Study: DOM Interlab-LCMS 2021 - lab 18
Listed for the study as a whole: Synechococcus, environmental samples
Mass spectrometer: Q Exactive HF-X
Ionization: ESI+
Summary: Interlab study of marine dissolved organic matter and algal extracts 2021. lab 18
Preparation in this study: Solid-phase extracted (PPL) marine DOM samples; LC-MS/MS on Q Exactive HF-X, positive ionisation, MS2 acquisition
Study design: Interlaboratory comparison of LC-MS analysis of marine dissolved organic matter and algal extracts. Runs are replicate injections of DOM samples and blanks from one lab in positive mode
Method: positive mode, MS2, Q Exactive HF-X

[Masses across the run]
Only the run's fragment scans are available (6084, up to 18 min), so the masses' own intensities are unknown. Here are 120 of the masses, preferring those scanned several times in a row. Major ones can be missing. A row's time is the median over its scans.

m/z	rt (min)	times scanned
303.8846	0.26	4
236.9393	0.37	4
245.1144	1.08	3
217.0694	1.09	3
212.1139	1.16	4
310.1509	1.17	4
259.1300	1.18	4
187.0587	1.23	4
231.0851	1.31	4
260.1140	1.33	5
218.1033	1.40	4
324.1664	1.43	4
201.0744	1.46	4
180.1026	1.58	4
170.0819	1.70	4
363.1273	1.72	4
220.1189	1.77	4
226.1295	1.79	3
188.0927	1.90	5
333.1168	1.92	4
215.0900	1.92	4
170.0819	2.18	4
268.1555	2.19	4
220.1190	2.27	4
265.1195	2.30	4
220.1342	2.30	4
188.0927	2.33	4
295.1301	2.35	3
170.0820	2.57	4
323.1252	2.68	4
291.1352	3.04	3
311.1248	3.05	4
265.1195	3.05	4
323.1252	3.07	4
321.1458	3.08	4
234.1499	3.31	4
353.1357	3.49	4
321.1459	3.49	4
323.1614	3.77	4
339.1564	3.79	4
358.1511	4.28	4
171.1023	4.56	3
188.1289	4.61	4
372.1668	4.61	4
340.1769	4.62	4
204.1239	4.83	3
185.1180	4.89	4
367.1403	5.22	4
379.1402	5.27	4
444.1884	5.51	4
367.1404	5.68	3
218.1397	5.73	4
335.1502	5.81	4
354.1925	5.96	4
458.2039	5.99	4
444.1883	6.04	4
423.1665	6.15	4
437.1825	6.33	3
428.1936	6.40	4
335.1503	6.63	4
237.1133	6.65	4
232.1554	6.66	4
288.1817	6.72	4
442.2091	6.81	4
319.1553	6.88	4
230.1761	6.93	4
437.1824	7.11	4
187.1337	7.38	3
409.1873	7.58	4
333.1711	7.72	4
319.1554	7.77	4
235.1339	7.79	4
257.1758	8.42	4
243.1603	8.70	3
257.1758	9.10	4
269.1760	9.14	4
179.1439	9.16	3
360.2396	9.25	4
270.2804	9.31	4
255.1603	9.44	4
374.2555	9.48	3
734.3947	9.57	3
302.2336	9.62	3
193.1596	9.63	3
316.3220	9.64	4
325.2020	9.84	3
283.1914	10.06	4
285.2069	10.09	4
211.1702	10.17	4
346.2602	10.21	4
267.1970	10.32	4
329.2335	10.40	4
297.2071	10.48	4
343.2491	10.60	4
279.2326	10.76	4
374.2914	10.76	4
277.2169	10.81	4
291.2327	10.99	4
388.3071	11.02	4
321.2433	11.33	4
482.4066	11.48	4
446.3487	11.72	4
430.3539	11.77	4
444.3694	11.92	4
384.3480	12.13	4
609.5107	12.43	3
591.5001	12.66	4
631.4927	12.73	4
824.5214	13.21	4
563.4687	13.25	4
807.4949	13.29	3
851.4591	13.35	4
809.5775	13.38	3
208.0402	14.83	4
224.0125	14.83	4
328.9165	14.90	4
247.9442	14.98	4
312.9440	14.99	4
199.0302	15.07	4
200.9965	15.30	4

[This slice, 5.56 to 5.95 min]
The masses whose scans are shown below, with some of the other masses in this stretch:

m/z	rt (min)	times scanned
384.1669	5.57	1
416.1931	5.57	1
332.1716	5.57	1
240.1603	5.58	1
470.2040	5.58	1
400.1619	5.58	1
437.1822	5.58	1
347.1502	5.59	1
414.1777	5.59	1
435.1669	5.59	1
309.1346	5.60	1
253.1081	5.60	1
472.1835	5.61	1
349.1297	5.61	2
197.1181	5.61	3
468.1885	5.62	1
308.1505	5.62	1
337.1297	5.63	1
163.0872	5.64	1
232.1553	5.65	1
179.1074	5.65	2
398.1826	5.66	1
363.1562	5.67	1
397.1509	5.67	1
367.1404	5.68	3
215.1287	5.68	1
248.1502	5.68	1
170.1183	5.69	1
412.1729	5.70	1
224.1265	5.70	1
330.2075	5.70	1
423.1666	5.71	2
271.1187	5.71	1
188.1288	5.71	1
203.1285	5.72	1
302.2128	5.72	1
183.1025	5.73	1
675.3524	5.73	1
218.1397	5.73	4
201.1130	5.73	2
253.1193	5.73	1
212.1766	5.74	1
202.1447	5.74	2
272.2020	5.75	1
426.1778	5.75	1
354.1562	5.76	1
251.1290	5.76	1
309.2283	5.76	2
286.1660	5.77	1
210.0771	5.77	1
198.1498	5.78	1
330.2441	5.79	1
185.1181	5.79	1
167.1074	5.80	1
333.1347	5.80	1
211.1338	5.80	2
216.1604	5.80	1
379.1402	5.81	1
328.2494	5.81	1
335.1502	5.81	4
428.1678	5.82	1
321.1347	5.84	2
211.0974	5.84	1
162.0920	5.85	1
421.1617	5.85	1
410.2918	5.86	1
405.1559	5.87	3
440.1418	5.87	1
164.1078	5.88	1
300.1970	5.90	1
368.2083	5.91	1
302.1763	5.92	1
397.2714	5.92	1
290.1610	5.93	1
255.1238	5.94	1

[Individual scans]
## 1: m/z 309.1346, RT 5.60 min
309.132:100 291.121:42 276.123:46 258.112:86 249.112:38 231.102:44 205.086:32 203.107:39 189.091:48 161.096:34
Losses from the precursor: C2H4O2 to 249.112. No formula scored well. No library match.

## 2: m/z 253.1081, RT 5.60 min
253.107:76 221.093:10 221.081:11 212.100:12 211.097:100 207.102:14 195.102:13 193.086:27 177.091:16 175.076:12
The ion is C13H17O5+.
Peak assignments:
m/z 175.076 C11H11O2+
m/z 177.091 C11H13O2+
m/z 193.086 C11H13O3+
m/z 195.102 C11H15O3+
m/z 207.102 C12H15O3+
m/z 211.097 C11H15O4+
m/z 221.081 C12H13O4+
m/z 253.107 precursor

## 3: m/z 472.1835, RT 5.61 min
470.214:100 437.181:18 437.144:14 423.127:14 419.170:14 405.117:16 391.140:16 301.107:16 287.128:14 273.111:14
Tentative composition C21H30NO11+.
Peak assignments:
m/z 287.128 C17H19O4+
m/z 391.140 C20H23O8+
m/z 405.117 C20H21O9+
m/z 437.144 C21H25O10+

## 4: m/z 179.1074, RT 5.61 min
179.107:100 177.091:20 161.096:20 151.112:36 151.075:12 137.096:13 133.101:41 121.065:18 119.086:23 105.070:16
The ion is C11H15O2+.
Peak assignments:
m/z 105.070 C8H9+
m/z 119.086 C9H11+
m/z 121.065 C8H9O+
m/z 133.101 C10H13+
m/z 137.096 C9H13O+
m/z 151.075 C9H11O2+
m/z 151.112 C10H15O+
m/z 161.096 C11H13O+
m/z 179.107 precursor

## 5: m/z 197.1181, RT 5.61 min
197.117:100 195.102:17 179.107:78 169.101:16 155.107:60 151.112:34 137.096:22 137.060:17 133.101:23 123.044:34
The ion is C11H17O3+.
Peak assignments:
m/z 123.044 C7H7O2+
m/z 133.101 C10H13+
m/z 137.060 C8H9O2+
m/z 137.096 C9H13O+
m/z 151.112 C10H15O+
m/z 155.107 C9H15O2+
m/z 179.107 C11H15O2+
m/z 197.117 precursor

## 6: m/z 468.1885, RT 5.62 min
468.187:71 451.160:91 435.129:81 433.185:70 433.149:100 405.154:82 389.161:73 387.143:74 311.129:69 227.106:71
Tentative composition C22H30NO10+.
Peak assignments:
m/z 227.106 C15H15O2+
m/z 311.129 C19H19O4+
m/z 389.161 C21H25O7+
m/z 405.154 C21H25O8+
m/z 433.149 C22H25O9+
m/z 451.160 C22H27O10+
m/z 468.187 precursor

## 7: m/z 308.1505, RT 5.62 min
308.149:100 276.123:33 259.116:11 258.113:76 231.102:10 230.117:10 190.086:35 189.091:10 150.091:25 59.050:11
The ion is C16H22NO5+.
Peak assignments:
m/z 59.050 C3H7O+
m/z 150.091 C9H12NO+
m/z 189.091 C12H13O2+
m/z 190.086 C11H12NO2+
m/z 230.117 C14H16NO2+
m/z 231.102 C14H15O3+
m/z 258.113 C15H16NO3+
m/z 276.123 C15H18NO4+
m/z 308.149 precursor

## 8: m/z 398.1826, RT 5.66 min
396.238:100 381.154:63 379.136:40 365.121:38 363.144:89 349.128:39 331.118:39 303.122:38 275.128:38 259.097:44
Tentative composition C19H28NO8+.
Ranked candidates for C19H24O8 [M+NH4]+:
CC(CO)C1OC(=O)C=C2C3(C)C(O)CC(O)C4(C)C(=O)OC(C43)C3OC213, p=15%
something else, p=85%
Peak assignments:
m/z 275.128 C16H19O4+
m/z 331.118 C18H19O6+
m/z 349.128 C18H21O7+
m/z 363.144 C19H23O7+
m/z 381.154 C19H25O8+

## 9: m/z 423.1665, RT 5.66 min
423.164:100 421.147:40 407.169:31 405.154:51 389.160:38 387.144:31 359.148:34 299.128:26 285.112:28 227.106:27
Tentative composition C21H27O9+.
Peak assignments:
m/z 227.106 C15H15O2+
m/z 285.112 C17H17O4+
m/z 299.128 C18H19O4+
m/z 359.148 C20H23O6+
m/z 387.144 C21H23O7+
m/z 405.154 C21H25O8+
m/z 423.164 precursor

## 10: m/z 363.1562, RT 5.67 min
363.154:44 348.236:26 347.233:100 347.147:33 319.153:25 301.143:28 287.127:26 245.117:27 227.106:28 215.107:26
No formula scored well. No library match.

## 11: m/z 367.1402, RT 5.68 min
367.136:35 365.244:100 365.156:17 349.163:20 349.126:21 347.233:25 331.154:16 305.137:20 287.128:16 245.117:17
C18H23O8+; most likely C18H22O8 as [M+H]+. No structure assigned.

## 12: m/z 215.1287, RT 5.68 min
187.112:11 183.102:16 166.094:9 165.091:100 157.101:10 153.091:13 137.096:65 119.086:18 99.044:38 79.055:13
The ion is C11H19O4+.
Peak assignments:
m/z 79.055 C6H7+
m/z 99.044 C5H7O2+
m/z 119.086 C9H11+
m/z 137.096 C9H13O+
m/z 153.091 C9H13O2+
m/z 165.091 C10H13O2+
m/z 183.102 C10H15O3+

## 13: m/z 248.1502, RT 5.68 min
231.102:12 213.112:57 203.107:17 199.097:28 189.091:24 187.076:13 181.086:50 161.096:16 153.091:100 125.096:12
C11H22NO5+; most likely C11H18O5 as [M+NH4]+. No structure assigned.
Peak assignments:
m/z 125.096 C8H13O+
m/z 153.091 C9H13O2+
m/z 181.086 C10H13O3+
m/z 199.097 C10H15O4+
m/z 213.112 C11H17O4+

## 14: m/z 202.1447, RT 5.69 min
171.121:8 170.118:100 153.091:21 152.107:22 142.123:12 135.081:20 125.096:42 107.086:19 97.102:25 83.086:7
C10H20NO3+; most likely C10H19NO3 as [M+H]+. No structure assigned.
Ranked candidates for C10H19NO3 [M+H]+:
methyl 9-amino-9-oxononanoate, COC(=O)CCCCCCCC(N)=O, p=42%
10-amino-10-oxodecanoic acid, NC(=O)CCCCCCCCC(=O)O, p=3%
8-amino-3,6-dimethyl-8-oxooctanoic acid, CC(CCC(C)CC(=O)O)CC(N)=O, p=3%
something else, p=52%
Peak assignments:
m/z 83.086 C6H11+
m/z 97.102 C7H13+
m/z 107.086 C8H11+
m/z 125.096 C8H13O+
m/z 135.081 C9H11O+
m/z 142.123 C8H16NO+
m/z 152.107 C9H14NO+
m/z 153.091 C9H13O2+
m/z 170.118 C9H16NO2+

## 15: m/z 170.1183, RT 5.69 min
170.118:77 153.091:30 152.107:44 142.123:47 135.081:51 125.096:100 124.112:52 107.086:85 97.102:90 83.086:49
The ion is C9H16NO2+.
Peak assignments:
m/z 83.086 C6H11+
m/z 97.102 C7H13+
m/z 107.086 C8H11+
m/z 124.112 C8H14N+
m/z 125.096 C8H13O+
m/z 135.081 C9H11O+
m/z 142.123 C8H16NO+
m/z 152.107 C9H14NO+
m/z 153.091 C9H13O2+
m/z 170.118 precursor

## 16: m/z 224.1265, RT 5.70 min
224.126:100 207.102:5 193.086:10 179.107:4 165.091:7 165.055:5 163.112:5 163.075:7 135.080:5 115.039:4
The ion is C10H19NNaO3+. Another ion of the same compound would help confirm this.

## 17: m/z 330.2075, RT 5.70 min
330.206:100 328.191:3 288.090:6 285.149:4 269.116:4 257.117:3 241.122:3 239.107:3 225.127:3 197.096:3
Tentative composition C20H28NO3+.
Peak assignments:
m/z 197.096 C14H13O+
m/z 225.127 C16H17O+
m/z 241.122 C16H17O2+
m/z 257.117 C16H17O3+
m/z 285.149 C18H21O3+
m/z 330.206 precursor

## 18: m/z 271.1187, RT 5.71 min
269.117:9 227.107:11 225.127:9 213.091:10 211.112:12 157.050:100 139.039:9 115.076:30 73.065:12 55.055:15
C13H19O6+; most likely C13H18O6 as [M+H]+. No structure assigned.
Peak assignments:
m/z 55.055 C4H7+
m/z 73.065 C4H9O+
m/z 115.076 C6H11O2+
m/z 139.039 C7H7O3+
m/z 157.050 C7H9O4+

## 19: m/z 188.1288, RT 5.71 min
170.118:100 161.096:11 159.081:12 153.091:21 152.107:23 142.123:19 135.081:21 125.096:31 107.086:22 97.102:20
C9H18NO3+; most likely C9H17NO3 as [M+H]+. No structure assigned.
Ranked candidates for C9H17NO3 [M+H]+:
9-amino-9-oxononanoic acid, NC(=O)CCCCCCCC(=O)O, p=31%
8-amino-7-oxononanoic acid, CC(N)C(=O)CCCCCC(=O)O, p=7%
8-amino-2-methyl-8-oxooctanoic acid, CC(CCCCCC(N)=O)C(=O)O, p=5%
something else, p=57%
Peak assignments:
m/z 97.102 C7H13+
m/z 107.086 C8H11+
m/z 125.096 C8H13O+
m/z 135.081 C9H11O+
m/z 142.123 C8H16NO+
m/z 152.107 C9H14NO+
m/z 153.091 C9H13O2+
m/z 170.118 C9H16NO2+

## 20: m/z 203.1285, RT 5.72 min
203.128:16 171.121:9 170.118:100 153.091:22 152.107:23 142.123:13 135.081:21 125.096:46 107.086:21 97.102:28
The ion is C10H19O4+.
Peak assignments:
m/z 97.102 C7H13+
m/z 107.086 C8H11+
m/z 125.096 C8H13O+
m/z 135.081 C9H11O+
m/z 153.091 C9H13O2+
m/z 203.128 precursor

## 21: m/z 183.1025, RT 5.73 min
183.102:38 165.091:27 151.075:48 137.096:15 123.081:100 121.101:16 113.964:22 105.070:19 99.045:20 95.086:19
The ion is C10H15O3+.
Peak assignments:
m/z 95.086 C7H11+
m/z 99.045 C5H7O2+
m/z 105.070 C8H9+
m/z 121.101 C9H13+
m/z 123.081 C8H11O+
m/z 137.096 C9H13O+
m/z 151.075 C9H11O2+
m/z 165.091 C10H13O2+
m/z 183.102 precursor

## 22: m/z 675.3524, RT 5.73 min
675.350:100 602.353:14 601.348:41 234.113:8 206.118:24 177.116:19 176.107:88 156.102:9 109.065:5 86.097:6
By mass alone: 109.065 C7H9O+, 86.097 C5H12N+. Tentative formulas, best first: C35H51N2O11+ 0.09. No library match.

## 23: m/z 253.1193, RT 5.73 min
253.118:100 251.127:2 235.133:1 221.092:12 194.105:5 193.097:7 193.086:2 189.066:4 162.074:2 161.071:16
C12H17N2O4+; most likely C12H16N2O4 as [M+H]+. No structure assigned.
Ranked candidates for C12H16N2O4 [M+H]+:
methyl 3-[5-(3-methoxy-3-oxopropyl)pyrazin-2-yl]propanoate, COC(=O)CCc1cnc(CCC(=O)OC)cn1, p=11%
something else, p=89%
Peak assignments:
m/z 161.071 C9H9N2O+
m/z 189.066 C10H9N2O2+
m/z 193.086 C11H13O3+
m/z 193.097 C10H13N2O2+
m/z 194.105 C10H14N2O2+•
m/z 221.092 C11H13N2O3+
m/z 253.118 precursor

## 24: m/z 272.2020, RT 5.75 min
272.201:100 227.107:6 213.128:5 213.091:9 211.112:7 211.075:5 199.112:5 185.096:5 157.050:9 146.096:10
C18H26NO+; most likely C18H25NO as [M+H]+. No structure assigned.

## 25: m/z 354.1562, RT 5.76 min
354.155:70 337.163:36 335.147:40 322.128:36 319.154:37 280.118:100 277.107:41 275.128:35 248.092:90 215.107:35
The ion is C17H24NO7+.
Peak assignments:
m/z 215.107 C14H15O2+
m/z 248.092 C13H14NO4+
m/z 275.128 C16H19O4+
m/z 277.107 C15H17O5+
m/z 280.118 C14H18NO5+
m/z 322.128 C16H20NO6+
m/z 354.155 precursor

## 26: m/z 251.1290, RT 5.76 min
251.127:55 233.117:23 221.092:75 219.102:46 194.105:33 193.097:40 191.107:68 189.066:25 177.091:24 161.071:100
The ion is C14H19O4+.
Ranked candidates:
COC(=O)C1(C)CCc2c(cc(C)c(O)c2C)O1 as [M+H]+, p=13%
Huaspenone B, COC1=C(C(C)=O)C(=O)C(C)(C=CCCC(C)O)O1 as [M+H-H2O]+, p=5%
COC(=O)C1(C)CCc2c(C)c(O)cc(C)c2O1 as [M+H]+, p=4%
something else, p=78%
Peak assignments:
m/z 177.091 C11H13O2+
m/z 191.107 C12H15O2+
m/z 219.102 C13H15O3+
m/z 233.117 C14H17O3+
m/z 251.127 precursor

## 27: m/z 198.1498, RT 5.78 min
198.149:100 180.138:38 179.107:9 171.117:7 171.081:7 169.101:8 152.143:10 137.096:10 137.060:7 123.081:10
The ion is C11H20NO2+.
Peak assignments:
m/z 123.081 C8H11O+
m/z 137.096 C9H13O+
m/z 152.143 C10H18N+
m/z 180.138 C11H18NO+
m/z 198.149 precursor

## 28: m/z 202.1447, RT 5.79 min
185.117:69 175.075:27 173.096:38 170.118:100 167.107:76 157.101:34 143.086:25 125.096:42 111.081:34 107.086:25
The ion is C10H20NO3+.
Peak assignments:
m/z 107.086 C8H11+
m/z 111.081 C7H11O+
m/z 125.096 C8H13O+
m/z 167.107 C10H15O2+
m/z 170.118 C9H16NO2+
m/z 185.117 C10H17O3+

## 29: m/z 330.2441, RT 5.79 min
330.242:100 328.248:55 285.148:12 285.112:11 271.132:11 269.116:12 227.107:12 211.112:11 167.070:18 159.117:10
Tentative composition C21H32NO2+.

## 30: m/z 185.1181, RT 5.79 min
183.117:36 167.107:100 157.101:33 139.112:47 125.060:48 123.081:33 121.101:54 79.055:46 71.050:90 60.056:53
Comes out with scan 14, and the two masses fit one molecule, C10H19NO3, as [M+H]+ there and [M+H-NH3]+ here. The ion is then C10H17O3+.
Peak assignments:
m/z 71.050 C4H7O+
m/z 79.055 C6H7+
m/z 121.101 C9H13+
m/z 123.081 C8H11O+
m/z 125.060 C7H9O2+
m/z 139.112 C9H15O+
m/z 167.107 C10H15O2+

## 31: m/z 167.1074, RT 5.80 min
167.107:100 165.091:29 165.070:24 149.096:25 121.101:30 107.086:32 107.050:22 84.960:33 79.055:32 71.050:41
The ion is C10H15O2+.
Peak assignments:
m/z 71.050 C4H7O+
m/z 79.055 C6H7+
m/z 107.050 C7H7O+
m/z 107.086 C8H11+
m/z 121.101 C9H13+
m/z 149.096 C10H13O+
m/z 167.107 precursor

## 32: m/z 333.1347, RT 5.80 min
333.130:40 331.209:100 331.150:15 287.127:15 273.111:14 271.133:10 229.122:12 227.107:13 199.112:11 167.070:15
Tentative composition C18H21O6+.

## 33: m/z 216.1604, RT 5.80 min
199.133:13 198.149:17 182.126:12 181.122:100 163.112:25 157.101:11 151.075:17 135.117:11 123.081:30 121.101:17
C11H22NO3+; most likely C11H18O3 as [M+NH4]+. No structure assigned.
Peak assignments:
m/z 121.101 C9H13+
m/z 123.081 C8H11O+
m/z 135.117 C10H15+
m/z 163.112 C11H15O+
m/z 181.122 C11H17O2+
m/z 198.149 C11H20NO2+
m/z 199.133 C11H19O3+

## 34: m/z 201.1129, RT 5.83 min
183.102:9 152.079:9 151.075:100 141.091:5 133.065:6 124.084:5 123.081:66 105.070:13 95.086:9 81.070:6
The ion is C10H17O4+.
Peak assignments:
m/z 81.070 C6H9+
m/z 95.086 C7H11+
m/z 105.070 C8H9+
m/z 123.081 C8H11O+
m/z 133.065 C9H9O+
m/z 141.091 C8H13O2+
m/z 151.075 C9H11O2+
m/z 183.102 C10H15O3+

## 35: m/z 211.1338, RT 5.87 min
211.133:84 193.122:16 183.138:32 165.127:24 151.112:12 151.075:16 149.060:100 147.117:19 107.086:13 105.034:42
The ion is C12H19O3+.
Peak assignments:
m/z 105.034 C7H5O+
m/z 107.086 C8H11+
m/z 147.117 C11H15+
m/z 149.060 C9H9O2+
m/z 151.075 C9H11O2+
m/z 151.112 C10H15O+
m/z 165.127 C11H17O+
m/z 183.138 C11H19O2+
m/z 193.122 C12H17O2+
m/z 211.133 precursor

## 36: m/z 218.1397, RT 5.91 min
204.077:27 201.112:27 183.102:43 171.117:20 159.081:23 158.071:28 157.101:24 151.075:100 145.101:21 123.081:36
The ion is C10H20NO4+. A better scan would help confirm this.

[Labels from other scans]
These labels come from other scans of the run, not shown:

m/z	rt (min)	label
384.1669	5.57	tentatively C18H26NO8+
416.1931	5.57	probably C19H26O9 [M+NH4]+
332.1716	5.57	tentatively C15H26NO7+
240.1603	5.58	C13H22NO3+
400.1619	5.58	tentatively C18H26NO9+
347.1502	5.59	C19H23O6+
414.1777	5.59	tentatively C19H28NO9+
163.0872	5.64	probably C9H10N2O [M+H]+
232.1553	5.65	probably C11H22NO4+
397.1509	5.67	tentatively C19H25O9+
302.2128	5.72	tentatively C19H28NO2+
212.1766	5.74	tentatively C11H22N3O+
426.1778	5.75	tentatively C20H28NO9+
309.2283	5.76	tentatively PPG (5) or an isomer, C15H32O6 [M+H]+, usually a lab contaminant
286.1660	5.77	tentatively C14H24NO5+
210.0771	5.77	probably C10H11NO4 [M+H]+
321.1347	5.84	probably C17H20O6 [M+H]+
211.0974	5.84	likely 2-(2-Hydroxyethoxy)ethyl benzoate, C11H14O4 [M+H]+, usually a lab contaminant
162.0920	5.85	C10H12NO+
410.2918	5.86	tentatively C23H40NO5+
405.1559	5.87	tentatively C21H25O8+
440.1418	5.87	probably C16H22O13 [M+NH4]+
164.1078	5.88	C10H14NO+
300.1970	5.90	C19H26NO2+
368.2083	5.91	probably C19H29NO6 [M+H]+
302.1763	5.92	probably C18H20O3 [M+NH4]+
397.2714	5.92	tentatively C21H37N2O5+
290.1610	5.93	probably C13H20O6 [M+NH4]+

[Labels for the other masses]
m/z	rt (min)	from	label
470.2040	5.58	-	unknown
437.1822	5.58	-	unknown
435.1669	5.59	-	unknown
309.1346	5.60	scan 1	unknown
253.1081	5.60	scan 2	C13H17O5+
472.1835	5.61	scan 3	tentatively C21H30NO11+
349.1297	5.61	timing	probably [M+H-H2O]+ of the molecule that gives 367.1404 (C18H22O8)
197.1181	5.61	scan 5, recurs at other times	C11H17O3+ (perhaps background, or a peak's tail)
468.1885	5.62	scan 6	tentatively C22H30NO10+
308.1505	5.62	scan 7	C16H22NO5+
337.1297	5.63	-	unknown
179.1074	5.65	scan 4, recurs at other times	C11H15O2+ (perhaps background, or a peak's tail)
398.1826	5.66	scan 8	tentatively C19H28NO8+
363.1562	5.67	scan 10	unknown
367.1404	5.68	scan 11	probably C18H22O8 [M+H]+
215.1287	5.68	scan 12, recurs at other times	C11H19O4+ (perhaps background, or a peak's tail)
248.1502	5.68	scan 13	probably C11H18O5 [M+NH4]+
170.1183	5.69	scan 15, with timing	probably [M+H-H2O]+ of the molecule that gives 188.1288 (C9H17NO3)
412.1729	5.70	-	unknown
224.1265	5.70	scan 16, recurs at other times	probably C10H19NNaO3+ (perhaps background, or a peak's tail)
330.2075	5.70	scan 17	tentatively C20H28NO3+
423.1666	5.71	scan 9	tentatively C21H27O9+
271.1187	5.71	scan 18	probably C13H18O6 [M+H]+
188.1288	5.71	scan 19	probably C9H17NO3 [M+H]+
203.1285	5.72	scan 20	C10H19O4+
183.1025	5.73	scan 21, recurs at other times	C10H15O3+ (perhaps background, or a peak's tail)
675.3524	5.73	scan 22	unknown
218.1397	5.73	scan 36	probably C10H20NO4+
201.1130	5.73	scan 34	C10H17O4+
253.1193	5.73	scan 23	probably C12H16N2O4 [M+H]+
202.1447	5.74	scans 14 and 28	probably C10H19NO3 [M+H]+
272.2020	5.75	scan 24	probably C18H25NO [M+H]+
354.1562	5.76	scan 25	C17H24NO7+
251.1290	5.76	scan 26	C14H19O4+
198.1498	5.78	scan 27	C11H20NO2+
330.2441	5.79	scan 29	tentatively C21H32NO2+
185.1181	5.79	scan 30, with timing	probably [M+H-NH3]+ of the molecule that gives 202.1447 (C10H19NO3)
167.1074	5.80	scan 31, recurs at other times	C10H15O2+ (perhaps background, or a peak's tail)
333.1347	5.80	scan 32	tentatively C18H21O6+
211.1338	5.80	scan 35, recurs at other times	C12H19O3+ (perhaps background, or a peak's tail)
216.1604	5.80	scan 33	probably C11H18O3 [M+NH4]+
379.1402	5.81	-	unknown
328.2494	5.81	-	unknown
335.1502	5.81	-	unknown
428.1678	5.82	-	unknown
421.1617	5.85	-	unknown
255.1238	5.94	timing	probably [M+H-H2O]+ of the molecule that gives 290.1610 (C13H20O6)

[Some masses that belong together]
- At 5.68 min, 2 masses probably come from one molecule, C18H22O8: 367.1404 [M+H]+ and 349.1297 [M+H-H2O]+.
- At 5.71 min, 2 masses probably come from one molecule, C9H17NO3: 188.1288 [M+H]+ and 170.1183 [M+H-H2O]+.
- At 5.74 min, 2 masses probably come from one molecule, C10H19NO3: 202.1447 [M+H]+ and 185.1181 [M+H-NH3]+.
- At 5.93 min, 2 masses probably come from one molecule, C13H20O6: 290.1610 [M+NH4]+ and 255.1238 [M+H-H2O]+.